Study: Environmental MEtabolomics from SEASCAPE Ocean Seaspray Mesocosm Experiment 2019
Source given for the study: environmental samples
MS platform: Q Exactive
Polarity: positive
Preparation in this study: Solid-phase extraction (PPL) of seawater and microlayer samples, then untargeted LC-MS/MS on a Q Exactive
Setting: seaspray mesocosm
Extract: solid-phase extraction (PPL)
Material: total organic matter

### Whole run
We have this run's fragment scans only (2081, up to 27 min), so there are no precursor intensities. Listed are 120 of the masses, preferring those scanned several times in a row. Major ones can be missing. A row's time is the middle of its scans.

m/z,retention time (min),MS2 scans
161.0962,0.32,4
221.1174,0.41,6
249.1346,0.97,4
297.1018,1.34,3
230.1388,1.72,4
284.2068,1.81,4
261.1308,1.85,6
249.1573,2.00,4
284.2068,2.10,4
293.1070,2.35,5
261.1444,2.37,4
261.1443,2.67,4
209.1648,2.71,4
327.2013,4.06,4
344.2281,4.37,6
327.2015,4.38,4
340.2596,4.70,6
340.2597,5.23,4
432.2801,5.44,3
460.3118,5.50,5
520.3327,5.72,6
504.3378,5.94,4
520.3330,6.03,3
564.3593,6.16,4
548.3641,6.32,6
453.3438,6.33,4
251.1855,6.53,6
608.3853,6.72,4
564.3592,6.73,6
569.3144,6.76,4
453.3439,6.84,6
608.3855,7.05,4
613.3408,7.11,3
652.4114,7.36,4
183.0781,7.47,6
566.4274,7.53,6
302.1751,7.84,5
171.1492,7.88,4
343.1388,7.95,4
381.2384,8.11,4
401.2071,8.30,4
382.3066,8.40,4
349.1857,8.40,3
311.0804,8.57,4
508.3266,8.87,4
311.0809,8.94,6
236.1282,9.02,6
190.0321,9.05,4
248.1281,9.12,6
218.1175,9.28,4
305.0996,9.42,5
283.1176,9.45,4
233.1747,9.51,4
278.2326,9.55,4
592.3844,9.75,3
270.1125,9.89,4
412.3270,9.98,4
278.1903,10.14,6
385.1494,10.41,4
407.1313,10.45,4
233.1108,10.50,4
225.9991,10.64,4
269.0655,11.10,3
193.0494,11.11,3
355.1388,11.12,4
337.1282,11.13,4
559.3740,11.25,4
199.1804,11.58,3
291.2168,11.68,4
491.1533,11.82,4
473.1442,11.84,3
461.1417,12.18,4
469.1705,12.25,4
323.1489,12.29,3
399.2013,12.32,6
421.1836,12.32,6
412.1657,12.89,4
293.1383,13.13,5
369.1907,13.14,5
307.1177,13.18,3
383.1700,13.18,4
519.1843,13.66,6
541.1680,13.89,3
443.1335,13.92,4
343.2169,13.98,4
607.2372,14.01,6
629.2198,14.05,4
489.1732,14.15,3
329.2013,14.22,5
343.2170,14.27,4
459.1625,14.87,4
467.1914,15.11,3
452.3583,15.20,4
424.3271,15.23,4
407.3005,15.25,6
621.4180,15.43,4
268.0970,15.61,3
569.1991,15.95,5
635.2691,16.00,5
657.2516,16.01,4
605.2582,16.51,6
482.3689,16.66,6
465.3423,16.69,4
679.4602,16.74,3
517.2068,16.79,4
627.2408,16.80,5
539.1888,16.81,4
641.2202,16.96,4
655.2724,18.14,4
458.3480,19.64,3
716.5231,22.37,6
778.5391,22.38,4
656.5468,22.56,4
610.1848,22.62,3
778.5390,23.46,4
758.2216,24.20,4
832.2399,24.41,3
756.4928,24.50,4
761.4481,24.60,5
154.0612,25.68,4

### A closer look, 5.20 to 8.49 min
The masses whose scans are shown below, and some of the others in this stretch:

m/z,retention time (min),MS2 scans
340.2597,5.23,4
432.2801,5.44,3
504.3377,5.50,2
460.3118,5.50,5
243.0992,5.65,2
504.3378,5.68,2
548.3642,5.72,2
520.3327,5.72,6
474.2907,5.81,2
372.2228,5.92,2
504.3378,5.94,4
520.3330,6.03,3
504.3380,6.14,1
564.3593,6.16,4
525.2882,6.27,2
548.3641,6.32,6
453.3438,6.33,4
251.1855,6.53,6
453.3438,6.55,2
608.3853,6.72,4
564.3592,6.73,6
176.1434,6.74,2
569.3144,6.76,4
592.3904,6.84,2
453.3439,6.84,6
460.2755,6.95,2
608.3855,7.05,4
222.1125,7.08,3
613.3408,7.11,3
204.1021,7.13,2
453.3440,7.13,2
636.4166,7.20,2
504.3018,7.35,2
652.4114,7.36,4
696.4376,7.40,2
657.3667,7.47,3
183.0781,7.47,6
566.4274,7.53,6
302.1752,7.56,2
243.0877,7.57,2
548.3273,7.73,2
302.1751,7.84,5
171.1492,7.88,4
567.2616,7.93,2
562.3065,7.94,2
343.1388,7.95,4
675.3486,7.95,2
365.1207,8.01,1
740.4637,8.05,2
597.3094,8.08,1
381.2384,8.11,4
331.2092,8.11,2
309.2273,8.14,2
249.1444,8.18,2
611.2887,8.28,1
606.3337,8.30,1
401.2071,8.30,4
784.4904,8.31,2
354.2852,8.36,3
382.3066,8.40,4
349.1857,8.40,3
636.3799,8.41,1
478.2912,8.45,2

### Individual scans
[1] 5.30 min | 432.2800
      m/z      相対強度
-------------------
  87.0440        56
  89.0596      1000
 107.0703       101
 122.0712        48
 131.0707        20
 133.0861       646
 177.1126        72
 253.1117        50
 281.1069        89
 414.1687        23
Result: Likely Nonaethylene glycol, OCCOCCOCCOCCOCCOCCOCCOCCOCCO (C18H38O10, [M+NH4]+). (p = 0.85). Likely class: Organooxygen compounds.
Structure candidates for C18H38O10 [M+NH4]+, most likely first:
Nonaethylene glycol, OCCOCCOCCOCCOCCOCCOCCOCCOCCO, p=0.85
something else, p=0.15
Peak formulas, by exact mass:
m/z 87.0440 C4H7O2+
m/z 89.0596 C4H9O2+
m/z 107.0703 C4H11O3+
m/z 133.0861 C6H13O3+
m/z 177.1126 C8H17O4+

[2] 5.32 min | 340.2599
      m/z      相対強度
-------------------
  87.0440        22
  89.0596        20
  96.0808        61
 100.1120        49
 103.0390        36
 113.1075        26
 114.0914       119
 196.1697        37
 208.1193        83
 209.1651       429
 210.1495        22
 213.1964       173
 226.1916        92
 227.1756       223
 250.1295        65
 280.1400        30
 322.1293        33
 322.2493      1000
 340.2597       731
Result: C18H34N3O3+; most likely C18H33N3O3 as [M+H]+. No structure assigned. (p = 0.83).
Structure candidates for C18H33N3O3 [M+H]+, most likely first:
O=C1CCCCCNC(=O)CCCCCNC(=O)CCCCCN1, p=0.20
O=C1CCCCCNC(=O)CCCCC(=O)NCCCCCCN1 (in silico), p=0.15
something else, p=0.65
Peak formulas, by exact mass:
m/z 96.0808 C6H10N+
m/z 100.1120 C6H14N+
m/z 114.0914 C6H12NO+
m/z 209.1651 C12H21N2O+ (C6H13NO2 lost)
m/z 213.1964 C12H25N2O+ (C6H9NO2 lost)
m/z 226.1916 C12H24N3O+ (C6H10O2 lost)
m/z 227.1756 C12H23N2O2+ (C6H11NO lost)
m/z 322.2493 C18H32N3O2+ (H2O lost)
m/z 340.2597 C18H34N3O3+ precursor

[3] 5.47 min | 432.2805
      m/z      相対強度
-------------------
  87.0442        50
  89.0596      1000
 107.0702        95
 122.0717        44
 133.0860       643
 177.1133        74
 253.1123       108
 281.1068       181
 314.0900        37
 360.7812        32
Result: Likely Nonaethylene glycol, OCCOCCOCCOCCOCCOCCOCCOCCOCCO (C18H38O10, [M+NH4]+). (p = 0.84).
Structure candidates for C18H38O10 [M+NH4]+, most likely first:
Nonaethylene glycol, OCCOCCOCCOCCOCCOCCOCCOCCOCCO, p=0.84
something else, p=0.16
Peak formulas, by exact mass:
m/z 87.0442 C4H7O2+
m/z 89.0596 C4H9O2+
m/z 107.0702 C4H11O3+
m/z 133.0860 C6H13O3+

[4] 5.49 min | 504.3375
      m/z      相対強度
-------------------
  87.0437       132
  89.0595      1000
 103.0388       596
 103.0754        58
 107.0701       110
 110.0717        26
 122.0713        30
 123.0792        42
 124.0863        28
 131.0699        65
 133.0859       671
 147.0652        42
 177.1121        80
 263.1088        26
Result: C22H50NO11+; most likely C22H46O11 as [M+NH4]+. No structure assigned. (p = 0.86).
Structure candidates for C22H46O11 [M+NH4]+, most likely first:
CCOCCOCCOCCOCCOCCOCCOCCOCCOCCOCCO, p=0.10
OCCOCCOCCOCCOCCCCOCCOCCOCCOCCOCCO, p=0.07
something else, p=0.83
Peak formulas, by exact mass:
m/z 87.0437 C4H7O2+
m/z 89.0595 C4H9O2+
m/z 103.0388 C4H7O3+
m/z 103.0754 C5H11O2+
m/z 107.0701 C4H11O3+
m/z 131.0699 C6H11O3+
m/z 133.0859 C6H13O3+
m/z 147.0652 C6H11O4+
m/z 177.1121 C8H17O4+

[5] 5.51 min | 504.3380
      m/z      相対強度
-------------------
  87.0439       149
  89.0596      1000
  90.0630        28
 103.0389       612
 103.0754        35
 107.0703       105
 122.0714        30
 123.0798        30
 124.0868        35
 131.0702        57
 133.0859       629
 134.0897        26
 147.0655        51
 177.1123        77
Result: C22H50NO11+; most likely C22H46O11 as [M+NH4]+. No structure assigned. (p = 0.86).
Structure candidates for C22H46O11 [M+NH4]+, most likely first:
CCOCCOCCOCCOCCOCCOCCOCCOCCOCCOCCO, p=0.10
OCCOCCOCCOCCOCCCCOCCOCCOCCOCCOCCO, p=0.07
something else, p=0.83
Peak formulas, by exact mass:
m/z 87.0439 C4H7O2+
m/z 89.0596 C4H9O2+
m/z 103.0389 C4H7O3+
m/z 107.0703 C4H11O3+
m/z 131.0702 C6H11O3+
m/z 133.0859 C6H13O3+
m/z 147.0655 C6H11O4+
m/z 177.1123 C8H17O4+

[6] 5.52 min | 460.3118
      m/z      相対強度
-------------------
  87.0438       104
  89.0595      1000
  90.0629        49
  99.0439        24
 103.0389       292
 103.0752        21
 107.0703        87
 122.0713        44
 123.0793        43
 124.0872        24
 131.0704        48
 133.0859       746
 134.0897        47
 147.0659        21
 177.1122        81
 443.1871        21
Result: Tentatively PEG-10EO, CCOCCOCCOCCOCCOCCOCCOCCOCCOCCO (C20H42O10, [M+NH4]+). (p = 0.51). Likely class: Organooxygen compounds.
Structure candidates for C20H42O10 [M+NH4]+, most likely first:
PEG-10EO, CCOCCOCCOCCOCCOCCOCCOCCOCCOCCO, p=0.51
something else, p=0.49
Peak formulas, by exact mass:
m/z 87.0438 C4H7O2+
m/z 89.0595 C4H9O2+
m/z 103.0389 C4H7O3+
m/z 107.0703 C4H11O3+
m/z 131.0704 C6H11O3+
m/z 133.0859 C6H13O3+
m/z 177.1122 C8H17O4+

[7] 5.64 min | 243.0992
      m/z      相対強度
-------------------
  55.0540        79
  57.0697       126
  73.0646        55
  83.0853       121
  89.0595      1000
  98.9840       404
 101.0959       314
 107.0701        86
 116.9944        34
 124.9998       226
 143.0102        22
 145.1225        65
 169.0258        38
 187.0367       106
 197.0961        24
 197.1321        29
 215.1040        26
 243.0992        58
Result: Tentatively 2-(2-butoxyethoxy)ethyl dihydrogen phosphate, CCCCOCCOCCOP(=O)(O)O (C8H19O6P, [M+H]+). (p = 0.68). Likely class: Organic phosphoric acids and derivatives.
Structure candidates for C8H19O6P [M+H]+, most likely first:
2-(2-butoxyethoxy)ethyl dihydrogen phosphate, CCCCOCCOCCOP(=O)(O)O, p=0.68
something else, p=0.32
Peak formulas, by exact mass:
m/z 55.0540 C4H7+
m/z 57.0697 C4H9+ (C4H11O6P lost)
m/z 73.0646 C4H9O+ (C4H11O5P lost)
m/z 83.0853 C6H11+
m/z 89.0595 C4H9O2+ (C4H11O4P lost)
m/z 98.9840 H4O4P+ (C8H16O2 lost)
m/z 101.0959 C6H13O+ (C2H7O5P lost)
m/z 107.0701 C4H11O3+ (C4H9O3P lost)
m/z 124.9998 C2H6O4P+ (C6H14O2 lost)
m/z 145.1225 C8H17O2+ (H3PO4 lost)
m/z 187.0367 C4H12O6P+ (C4H8 lost)
m/z 243.0992 C8H20O6P+ precursor

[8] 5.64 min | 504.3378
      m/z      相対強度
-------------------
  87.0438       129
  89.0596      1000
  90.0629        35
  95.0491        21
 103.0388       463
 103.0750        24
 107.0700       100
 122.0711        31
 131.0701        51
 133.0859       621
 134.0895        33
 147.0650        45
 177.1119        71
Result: C22H50NO11+; most likely C22H46O11 as [M+NH4]+. No structure assigned. (p = 0.86). Likely class: Organooxygen compounds.
Structure candidates for C22H46O11 [M+NH4]+, most likely first:
CCOCCOCCOCCOCCOCCOCCOCCOCCOCCOCCO, p=0.10
OCCOCCOCCOCCOCCCCOCCOCCOCCOCCOCCO, p=0.07
something else, p=0.83
Peak formulas, by exact mass:
m/z 87.0438 C4H7O2+
m/z 89.0596 C4H9O2+
m/z 103.0388 C4H7O3+
m/z 107.0700 C4H11O3+
m/z 131.0701 C6H11O3+
m/z 133.0859 C6H13O3+
m/z 147.0650 C6H11O4+
m/z 177.1119 C8H17O4+

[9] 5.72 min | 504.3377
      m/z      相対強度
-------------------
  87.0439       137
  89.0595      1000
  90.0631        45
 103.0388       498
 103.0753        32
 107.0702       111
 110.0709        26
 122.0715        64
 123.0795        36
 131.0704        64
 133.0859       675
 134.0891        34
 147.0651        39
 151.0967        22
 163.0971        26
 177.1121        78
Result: C22H50NO11+; most likely C22H46O11 as [M+NH4]+. No structure assigned. (p = 0.86). Likely class: Organooxygen compounds.
Structure candidates for C22H46O11 [M+NH4]+, most likely first:
CCOCCOCCOCCOCCOCCOCCOCCOCCOCCOCCO, p=0.10
OCCOCCOCCOCCOCCCCOCCOCCOCCOCCOCCO, p=0.07
something else, p=0.83
Peak formulas, by exact mass:
m/z 87.0439 C4H7O2+
m/z 89.0595 C4H9O2+
m/z 103.0388 C4H7O3+
m/z 107.0702 C4H11O3+
m/z 131.0704 C6H11O3+
m/z 133.0859 C6H13O3+
m/z 177.1121 C8H17O4+

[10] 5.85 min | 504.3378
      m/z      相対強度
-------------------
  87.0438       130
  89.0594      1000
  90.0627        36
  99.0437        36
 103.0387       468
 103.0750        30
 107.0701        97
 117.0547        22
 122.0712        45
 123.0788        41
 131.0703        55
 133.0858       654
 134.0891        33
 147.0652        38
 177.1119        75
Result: C22H50NO11+; most likely C22H46O11 as [M+NH4]+. No structure assigned. (p = 0.86). Likely class: Organooxygen compounds.
Structure candidates for C22H46O11 [M+NH4]+, most likely first:
CCOCCOCCOCCOCCOCCOCCOCCOCCOCCOCCO, p=0.10
OCCOCCOCCOCCOCCCCOCCOCCOCCOCCOCCO, p=0.07
something else, p=0.83
Peak formulas, by exact mass:
m/z 87.0438 C4H7O2+
m/z 89.0594 C4H9O2+
m/z 103.0387 C4H7O3+
m/z 107.0701 C4H11O3+
m/z 131.0703 C6H11O3+
m/z 133.0858 C6H13O3+
m/z 177.1119 C8H17O4+

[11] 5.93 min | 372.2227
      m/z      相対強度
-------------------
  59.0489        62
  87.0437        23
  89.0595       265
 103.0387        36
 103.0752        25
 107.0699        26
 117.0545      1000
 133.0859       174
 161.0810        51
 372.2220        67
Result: Likely COC(=O)COCCOCCOCCOCCOCCOCCO (C15H30O9, [M+NH4]+). (p = 0.73).
Structure candidates for C15H30O9 [M+NH4]+, most likely first:
COC(=O)COCCOCCOCCOCCOCCOCCO, p=0.73
O=C(O)CCOCCOCCOCCOCCOCCOCCO, p=0.05
something else, p=0.22
Peak formulas, by exact mass:
m/z 59.0489 C3H7O+
m/z 89.0595 C4H9O2+
m/z 117.0545 C5H9O3+
m/z 133.0859 C6H13O3+
m/z 161.0810 C7H13O4+
m/z 372.2220 C15H34NO9+ precursor

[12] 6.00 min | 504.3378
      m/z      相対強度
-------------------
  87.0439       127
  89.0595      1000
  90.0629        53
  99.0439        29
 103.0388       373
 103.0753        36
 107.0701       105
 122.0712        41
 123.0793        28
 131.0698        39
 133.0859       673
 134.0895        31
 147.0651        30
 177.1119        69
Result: C22H50NO11+; most likely C22H46O11 as [M+NH4]+. No structure assigned. (p = 0.86). Likely class: Organooxygen compounds.
Structure candidates for C22H46O11 [M+NH4]+, most likely first:
CCOCCOCCOCCOCCOCCOCCOCCOCCOCCOCCO, p=0.10
OCCOCCOCCOCCOCCCCOCCOCCOCCOCCOCCO, p=0.07
something else, p=0.83
Peak formulas, by exact mass:
m/z 87.0439 C4H7O2+
m/z 89.0595 C4H9O2+
m/z 103.0388 C4H7O3+
m/z 107.0701 C4H11O3+
m/z 133.0859 C6H13O3+
m/z 177.1119 C8H17O4+

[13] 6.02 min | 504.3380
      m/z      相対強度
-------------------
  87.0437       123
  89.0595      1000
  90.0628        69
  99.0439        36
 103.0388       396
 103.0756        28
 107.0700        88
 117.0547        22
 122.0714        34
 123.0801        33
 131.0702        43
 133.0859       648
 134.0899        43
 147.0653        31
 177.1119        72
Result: C22H50NO11+; most likely C22H46O11 as [M+NH4]+. No structure assigned. (p = 0.86). Likely class: Organooxygen compounds.
Structure candidates for C22H46O11 [M+NH4]+, most likely first:
CCOCCOCCOCCOCCOCCOCCOCCOCCOCCOCCO, p=0.10
OCCOCCOCCOCCOCCCCOCCOCCOCCOCCOCCO, p=0.07
something else, p=0.83
Peak formulas, by exact mass:
m/z 87.0437 C4H7O2+
m/z 89.0595 C4H9O2+
m/z 103.0388 C4H7O3+
m/z 107.0700 C4H11O3+
m/z 131.0702 C6H11O3+
m/z 133.0859 C6H13O3+
m/z 177.1119 C8H17O4+

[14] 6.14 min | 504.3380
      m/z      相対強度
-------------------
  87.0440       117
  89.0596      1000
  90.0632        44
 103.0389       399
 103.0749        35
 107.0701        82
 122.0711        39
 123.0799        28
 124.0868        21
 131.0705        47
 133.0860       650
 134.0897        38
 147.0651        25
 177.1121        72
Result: C22H50NO11+; most likely C22H46O11 as [M+NH4]+. No structure assigned. (p = 0.86).
Structure candidates for C22H46O11 [M+NH4]+, most likely first:
CCOCCOCCOCCOCCOCCOCCOCCOCCOCCOCCO, p=0.10
OCCOCCOCCOCCOCCCCOCCOCCOCCOCCOCCO, p=0.07
something else, p=0.83
Peak formulas, by exact mass:
m/z 87.0440 C4H7O2+
m/z 89.0596 C4H9O2+
m/z 103.0389 C4H7O3+
m/z 107.0701 C4H11O3+
m/z 131.0705 C6H11O3+
m/z 133.0860 C6H13O3+
m/z 177.1121 C8H17O4+

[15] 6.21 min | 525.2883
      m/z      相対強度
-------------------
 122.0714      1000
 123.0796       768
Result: Ion formula C22H46NaO12+; adduct and structure open. Another ion of the same compound would help confirm this.

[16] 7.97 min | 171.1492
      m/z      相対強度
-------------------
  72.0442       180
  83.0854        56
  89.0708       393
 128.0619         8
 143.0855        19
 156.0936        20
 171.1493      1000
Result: C9H19N2O+; most likely C9H18N2O as [M+H]+. No structure assigned. (p = 0.90).
Structure candidates for C9H18N2O [M+H]+, most likely first:
3-Cyclohexyl-1,1-dimethylurea, CN(C)C(=O)NC1CCCCC1, p=0.28
something else, p=0.72
Peak formulas, by exact mass:
m/z 72.0442 C3H6NO+ (C6H13N lost)
m/z 83.0854 C6H11+ (C3H8N2O lost)
m/z 89.0708 C3H9N2O+ (C6H10 lost)
m/z 171.1493 C9H19N2O+ precursor

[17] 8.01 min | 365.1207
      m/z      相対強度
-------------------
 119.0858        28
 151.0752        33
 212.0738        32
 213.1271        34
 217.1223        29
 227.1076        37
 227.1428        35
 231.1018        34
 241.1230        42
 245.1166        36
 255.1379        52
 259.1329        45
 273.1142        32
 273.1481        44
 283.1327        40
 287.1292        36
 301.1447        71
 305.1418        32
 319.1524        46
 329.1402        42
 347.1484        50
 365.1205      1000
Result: Best ion formula, uncertain: C16H22NaO8+. A better scan would help confirm this.

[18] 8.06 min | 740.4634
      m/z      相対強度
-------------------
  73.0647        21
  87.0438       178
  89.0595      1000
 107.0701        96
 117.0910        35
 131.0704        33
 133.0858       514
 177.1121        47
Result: Likely HO-PEG16-OH, OCCOCCOCCOCCOCCOCCOCCOCCOCCOCCOCCOCCOCCOCCOCCOCCO (C32H66O17, [M+NH4]+). (p = 0.84). Likely class: Organooxygen compounds.
Structure candidates for C32H66O17 [M+NH4]+, most likely first:
HO-PEG16-OH, OCCOCCOCCOCCOCCOCCOCCOCCOCCOCCOCCOCCOCCOCCOCCOCCO, p=0.84
something else, p=0.16
Peak formulas, by exact mass:
m/z 87.0438 C4H7O2+
m/z 89.0595 C4H9O2+
m/z 107.0701 C4H11O3+
m/z 133.0858 C6H13O3+
m/z 177.1121 C8H17O4+

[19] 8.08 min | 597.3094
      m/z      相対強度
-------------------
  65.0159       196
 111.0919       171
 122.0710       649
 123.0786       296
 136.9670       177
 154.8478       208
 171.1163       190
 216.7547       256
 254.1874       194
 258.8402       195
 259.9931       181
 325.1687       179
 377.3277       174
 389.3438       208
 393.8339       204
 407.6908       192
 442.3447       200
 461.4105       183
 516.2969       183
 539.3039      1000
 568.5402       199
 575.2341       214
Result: Ion formula C25H50NaO14+; adduct and structure open. Another ion of the same compound would help confirm this.

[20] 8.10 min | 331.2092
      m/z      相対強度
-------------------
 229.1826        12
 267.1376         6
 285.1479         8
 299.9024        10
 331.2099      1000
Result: Ion formula C15H32NaO6+; adduct and structure open. Another ion of the same compound would help confirm this.

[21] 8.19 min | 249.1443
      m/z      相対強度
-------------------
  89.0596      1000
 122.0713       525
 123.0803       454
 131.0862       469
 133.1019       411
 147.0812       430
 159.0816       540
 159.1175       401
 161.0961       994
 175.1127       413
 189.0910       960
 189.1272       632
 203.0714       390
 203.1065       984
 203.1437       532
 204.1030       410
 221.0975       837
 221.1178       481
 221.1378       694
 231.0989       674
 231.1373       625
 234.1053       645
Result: Best ion formula, uncertain: C10H21N2O5+. A better scan would help confirm this.

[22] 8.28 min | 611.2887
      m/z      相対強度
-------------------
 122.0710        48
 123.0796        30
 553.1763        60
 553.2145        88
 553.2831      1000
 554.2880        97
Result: Tentatively COC(=O)COCCOCCOCCOCCOCCOCCOCCOCCOCCOCCOCC(=O)O (C25H48O15, [M+Na]+). (p = 0.66). Likely class: Carboxylic acids and derivatives. Another ion of the same compound would help confirm this.
Peak formulas, by exact mass:
m/z 553.2831 C23H46NaO13+ (C2H2O2 lost)

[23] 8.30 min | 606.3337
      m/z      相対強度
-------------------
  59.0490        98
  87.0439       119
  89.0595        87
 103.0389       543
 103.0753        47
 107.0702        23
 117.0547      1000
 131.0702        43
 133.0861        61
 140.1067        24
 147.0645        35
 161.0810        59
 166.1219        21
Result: Appears at about the same time as scan 22, and together they fit one molecule, C25H48O15, as [M+Na]+ there and [M+NH4]+ here. Likely COC(=O)COCCOCCOCCOCCOCCOCCOCCOCCOCCOCCOCC(=O)O (C25H48O15, [M+NH4]+). (p = 0.71). Likely class: Carboxylic acids and derivatives.
Structure candidates for C25H48O15 [M+NH4]+, most likely first:
COC(=O)COCCOCCOCCOCCOCCOCCOCCOCCOCCOCCOCC(=O)O, p=0.71
something else, p=0.29
Peak formulas, by exact mass:
m/z 59.0490 C3H7O+
m/z 87.0439 C4H7O2+
m/z 89.0595 C4H9O2+
m/z 103.0389 C4H7O3+
m/z 103.0753 C5H11O2+
m/z 117.0547 C5H9O3+
m/z 131.0702 C6H11O3+
m/z 133.0861 C6H13O3+
m/z 161.0810 C7H13O4+

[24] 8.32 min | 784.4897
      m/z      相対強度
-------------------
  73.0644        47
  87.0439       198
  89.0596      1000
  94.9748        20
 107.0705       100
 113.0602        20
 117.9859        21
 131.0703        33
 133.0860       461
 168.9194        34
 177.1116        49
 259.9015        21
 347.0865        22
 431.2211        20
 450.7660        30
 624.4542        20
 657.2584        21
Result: Likely HO-PEG17-OH, OCCOCCOCCOCCOCCOCCOCCOCCOCCOCCOCCOCCOCCOCCOCCOCCOCCO (C34H70O18, [M+NH4]+). (p = 0.85).
Structure candidates for C34H70O18 [M+NH4]+, most likely first:
HO-PEG17-OH, OCCOCCOCCOCCOCCOCCOCCOCCOCCOCCOCCOCCOCCOCCOCCOCCOCCO, p=0.85
something else, p=0.15
Peak formulas, by exact mass:
m/z 73.0644 C4H9O+
m/z 87.0439 C4H7O2+
m/z 89.0596 C4H9O2+
m/z 107.0705 C4H11O3+
m/z 133.0860 C6H13O3+
m/z 177.1116 C8H17O4+

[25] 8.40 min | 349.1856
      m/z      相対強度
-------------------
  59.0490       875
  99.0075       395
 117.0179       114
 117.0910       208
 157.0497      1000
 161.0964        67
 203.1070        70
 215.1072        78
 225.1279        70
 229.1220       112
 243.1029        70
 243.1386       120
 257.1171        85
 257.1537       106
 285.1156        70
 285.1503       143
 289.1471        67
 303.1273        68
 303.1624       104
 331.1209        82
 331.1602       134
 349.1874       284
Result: C16H29O8+; most likely C16H28O8 as [M+H]+. No structure assigned. (p = 0.90).
Peak formulas, by exact mass:
m/z 59.0490 C3H7O+
m/z 99.0075 C4H3O3+
m/z 117.0179 C4H5O4+
m/z 117.0910 C6H13O2+
m/z 157.0497 C7H9O4+ (C9H20O4 lost)
m/z 161.0964 C11H13O+
m/z 203.1070 C13H15O2+
m/z 215.1072 C14H15O2+
m/z 229.1220 C15H17O2+
m/z 349.1874 C16H29O8+ precursor

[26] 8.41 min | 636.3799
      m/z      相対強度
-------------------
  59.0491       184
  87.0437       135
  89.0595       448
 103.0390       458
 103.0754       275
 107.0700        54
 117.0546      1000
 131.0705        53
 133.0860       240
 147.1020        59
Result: Likely COC(=O)COCCOCCOCCOCCOCCOCCOCCOCCOCCOCCOCCOCCO (C27H54O15, [M+NH4]+). (p = 0.71). Likely class: Carboxylic acids and derivatives.
Structure candidates for C27H54O15 [M+NH4]+, most likely first:
COC(=O)COCCOCCOCCOCCOCCOCCOCCOCCOCCOCCOCCOCCO, p=0.71
O=C(O)CCOCCOCCOCCOCCOCCOCCOCCOCCOCCOCCOCCOCCO, p=0.06
something else, p=0.23
Peak formulas, by exact mass:
m/z 59.0491 C3H7O+
m/z 87.0437 C4H7O2+
m/z 89.0595 C4H9O2+
m/z 103.0390 C4H7O3+
m/z 103.0754 C5H11O2+
m/z 107.0700 C4H11O3+
m/z 117.0546 C5H9O3+
m/z 131.0705 C6H11O3+
m/z 133.0860 C6H13O3+
m/z 147.1020 C7H15O3+

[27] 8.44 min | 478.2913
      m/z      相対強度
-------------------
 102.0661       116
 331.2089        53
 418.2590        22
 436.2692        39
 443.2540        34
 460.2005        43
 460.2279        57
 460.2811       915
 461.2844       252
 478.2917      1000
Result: C25H40N3O6+; most likely C25H39N3O6 as [M+H]+. No structure assigned. (p = 0.87).
Peak formulas, by exact mass:
m/z 102.0661 C3H8N3O+
m/z 436.2692 C24H38NO6+ (CH2N2 lost)
m/z 460.2811 C25H38N3O5+ (H2O lost)
m/z 478.2917 C25H40N3O6+ precursor

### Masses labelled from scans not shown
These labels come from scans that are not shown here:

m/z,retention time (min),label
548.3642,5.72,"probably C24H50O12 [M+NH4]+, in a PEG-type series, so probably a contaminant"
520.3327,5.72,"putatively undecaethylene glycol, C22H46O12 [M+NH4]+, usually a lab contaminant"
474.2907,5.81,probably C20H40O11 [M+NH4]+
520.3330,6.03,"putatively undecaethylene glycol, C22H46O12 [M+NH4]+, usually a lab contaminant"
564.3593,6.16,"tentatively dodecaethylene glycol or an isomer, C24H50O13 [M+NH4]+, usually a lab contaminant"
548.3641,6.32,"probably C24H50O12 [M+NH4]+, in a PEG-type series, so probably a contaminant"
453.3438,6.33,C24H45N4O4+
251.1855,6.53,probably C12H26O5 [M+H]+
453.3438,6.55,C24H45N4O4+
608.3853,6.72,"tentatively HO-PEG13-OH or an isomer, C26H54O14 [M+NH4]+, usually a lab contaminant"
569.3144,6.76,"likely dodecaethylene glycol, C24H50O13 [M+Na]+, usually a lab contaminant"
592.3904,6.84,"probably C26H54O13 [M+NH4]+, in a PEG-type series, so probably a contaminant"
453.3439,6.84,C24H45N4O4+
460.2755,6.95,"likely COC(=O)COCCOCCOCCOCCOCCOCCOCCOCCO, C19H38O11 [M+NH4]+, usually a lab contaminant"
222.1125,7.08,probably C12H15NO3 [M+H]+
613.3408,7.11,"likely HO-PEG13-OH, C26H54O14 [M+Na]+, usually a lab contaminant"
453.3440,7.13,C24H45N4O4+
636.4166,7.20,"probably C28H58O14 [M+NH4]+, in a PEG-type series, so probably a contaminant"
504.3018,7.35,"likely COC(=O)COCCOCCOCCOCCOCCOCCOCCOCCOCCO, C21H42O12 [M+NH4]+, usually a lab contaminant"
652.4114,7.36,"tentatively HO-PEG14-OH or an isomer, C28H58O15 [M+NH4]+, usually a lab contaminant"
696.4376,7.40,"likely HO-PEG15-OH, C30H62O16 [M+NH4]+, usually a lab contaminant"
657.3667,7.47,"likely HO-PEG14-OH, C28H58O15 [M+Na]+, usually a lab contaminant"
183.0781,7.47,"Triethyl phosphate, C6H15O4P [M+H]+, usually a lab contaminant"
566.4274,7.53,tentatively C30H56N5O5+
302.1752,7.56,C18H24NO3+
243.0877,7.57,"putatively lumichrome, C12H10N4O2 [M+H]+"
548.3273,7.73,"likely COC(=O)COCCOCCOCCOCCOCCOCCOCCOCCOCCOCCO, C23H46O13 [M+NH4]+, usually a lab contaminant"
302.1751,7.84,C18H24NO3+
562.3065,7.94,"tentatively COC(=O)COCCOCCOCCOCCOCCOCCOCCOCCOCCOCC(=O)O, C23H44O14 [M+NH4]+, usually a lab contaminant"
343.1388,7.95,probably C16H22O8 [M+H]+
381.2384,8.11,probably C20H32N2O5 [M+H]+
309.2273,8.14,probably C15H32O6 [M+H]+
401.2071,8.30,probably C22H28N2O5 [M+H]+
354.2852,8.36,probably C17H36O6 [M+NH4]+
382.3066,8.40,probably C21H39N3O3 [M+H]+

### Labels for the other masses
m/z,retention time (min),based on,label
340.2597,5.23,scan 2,probably C18H33N3O3 [M+H]+
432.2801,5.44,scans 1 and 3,"likely Nonaethylene glycol, C18H38O10 [M+NH4]+, usually a lab contaminant"
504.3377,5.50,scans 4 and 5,"probably C22H46O11 [M+NH4]+, in a PEG-type series, so probably a contaminant"
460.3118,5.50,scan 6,"tentatively PEG-10EO, C20H42O10 [M+NH4]+, usually a lab contaminant"
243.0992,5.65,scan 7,"tentatively 2-(2-butoxyethoxy)ethyl dihydrogen phosphate, C8H19O6P [M+H]+, usually a lab contaminant"
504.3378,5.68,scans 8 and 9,"probably C22H46O11 [M+NH4]+, in a PEG-type series, so probably a contaminant"
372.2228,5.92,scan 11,"likely COC(=O)COCCOCCOCCOCCOCCOCCO, C15H30O9 [M+NH4]+, usually a lab contaminant"
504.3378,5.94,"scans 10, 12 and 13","probably C22H46O11 [M+NH4]+, in a PEG-type series, so probably a contaminant"
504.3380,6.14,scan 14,"probably C22H46O11 [M+NH4]+, in a PEG-type series, so probably a contaminant"
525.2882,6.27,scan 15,"probably C22H46NaO12+, in a PEG-type series, so probably a contaminant"
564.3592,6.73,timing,"probably [M+NH4]+ of the molecule that gives 569.3144 (likely dodecaethylene glycol), usually a lab contaminant"
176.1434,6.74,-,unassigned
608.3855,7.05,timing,"probably [M+NH4]+ of the molecule that gives 613.3408 (likely HO-PEG13-OH), usually a lab contaminant"
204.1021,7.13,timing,probably [M+H-H2O]+ of the molecule that gives 222.1125 (C12H15NO3)
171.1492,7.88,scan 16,probably C9H18N2O [M+H]+
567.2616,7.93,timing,"probably [M+Na]+ of the molecule that gives 562.3065 (tentatively COC(=O)COCCOCCOCCOCCOCCOCCOCCOCCOCCOCC(=O)O), usually a lab contaminant"
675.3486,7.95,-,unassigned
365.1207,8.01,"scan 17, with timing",probably [M+Na]+ of the molecule that gives 343.1388 (C16H22O8)
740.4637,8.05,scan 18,"likely HO-PEG16-OH, C32H66O17 [M+NH4]+, usually a lab contaminant"
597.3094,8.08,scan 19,probably C25H50NaO14+
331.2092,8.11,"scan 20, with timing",probably [M+Na]+ of the molecule that gives 309.2273 (C15H32O6)
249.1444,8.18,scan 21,tentatively C10H21N2O5+
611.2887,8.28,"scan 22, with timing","probably [M+Na]+ of the molecule that gives 606.3337 (C25H48O15), usually a lab contaminant"
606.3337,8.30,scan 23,"likely COC(=O)COCCOCCOCCOCCOCCOCCOCCOCCOCCOCCOCC(=O)O, C25H48O15 [M+NH4]+, usually a lab contaminant"
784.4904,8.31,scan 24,"likely HO-PEG17-OH, C34H70O18 [M+NH4]+, usually a lab contaminant"
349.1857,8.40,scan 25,probably C16H28O8 [M+H]+
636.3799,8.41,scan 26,"likely COC(=O)COCCOCCOCCOCCOCCOCCOCCOCCOCCOCCOCCOCCO, C27H54O15 [M+NH4]+, usually a lab contaminant"
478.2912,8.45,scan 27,probably C25H39N3O6 [M+H]+

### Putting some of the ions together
- At 6.76 min, 2 masses probably come from one molecule, likely dodecaethylene glycol (C24H50O13), usually a lab contaminant: 569.3144 [M+Na]+ and 564.3592 [M+NH4]+.
- At 7.08 min, 2 masses probably come from one molecule, C12H15NO3: 222.1125 [M+H]+ and 204.1021 [M+H-H2O]+.
- At 7.11 min, 2 masses probably come from one molecule, likely HO-PEG13-OH (C26H54O14), usually a lab contaminant: 613.3408 [M+Na]+ and 608.3855 [M+NH4]+.
- At 7.94 min, 2 masses probably come from one molecule, tentatively COC(=O)COCCOCCOCCOCCOCCOCCOCCOCCOCCOCC(=O)O (C23H44O14), usually a lab contaminant: 562.3065 [M+NH4]+ and 567.2616 [M+Na]+.
- At 7.95 min, 2 masses probably come from one molecule, C16H22O8: 343.1388 [M+H]+ and 365.1207 [M+Na]+.
- At 8.14 min, 2 masses probably come from one molecule, C15H32O6: 309.2273 [M+H]+ and 331.2092 [M+Na]+.
- At 8.30 min, 2 masses probably come from one molecule, likely COC(=O)COCCOCCOCCOCCOCCOCCOCCOCCOCCOCCOCC(=O)O (C25H48O15), usually a lab contaminant: 606.3337 [M+NH4]+ and 611.2887 [M+Na]+.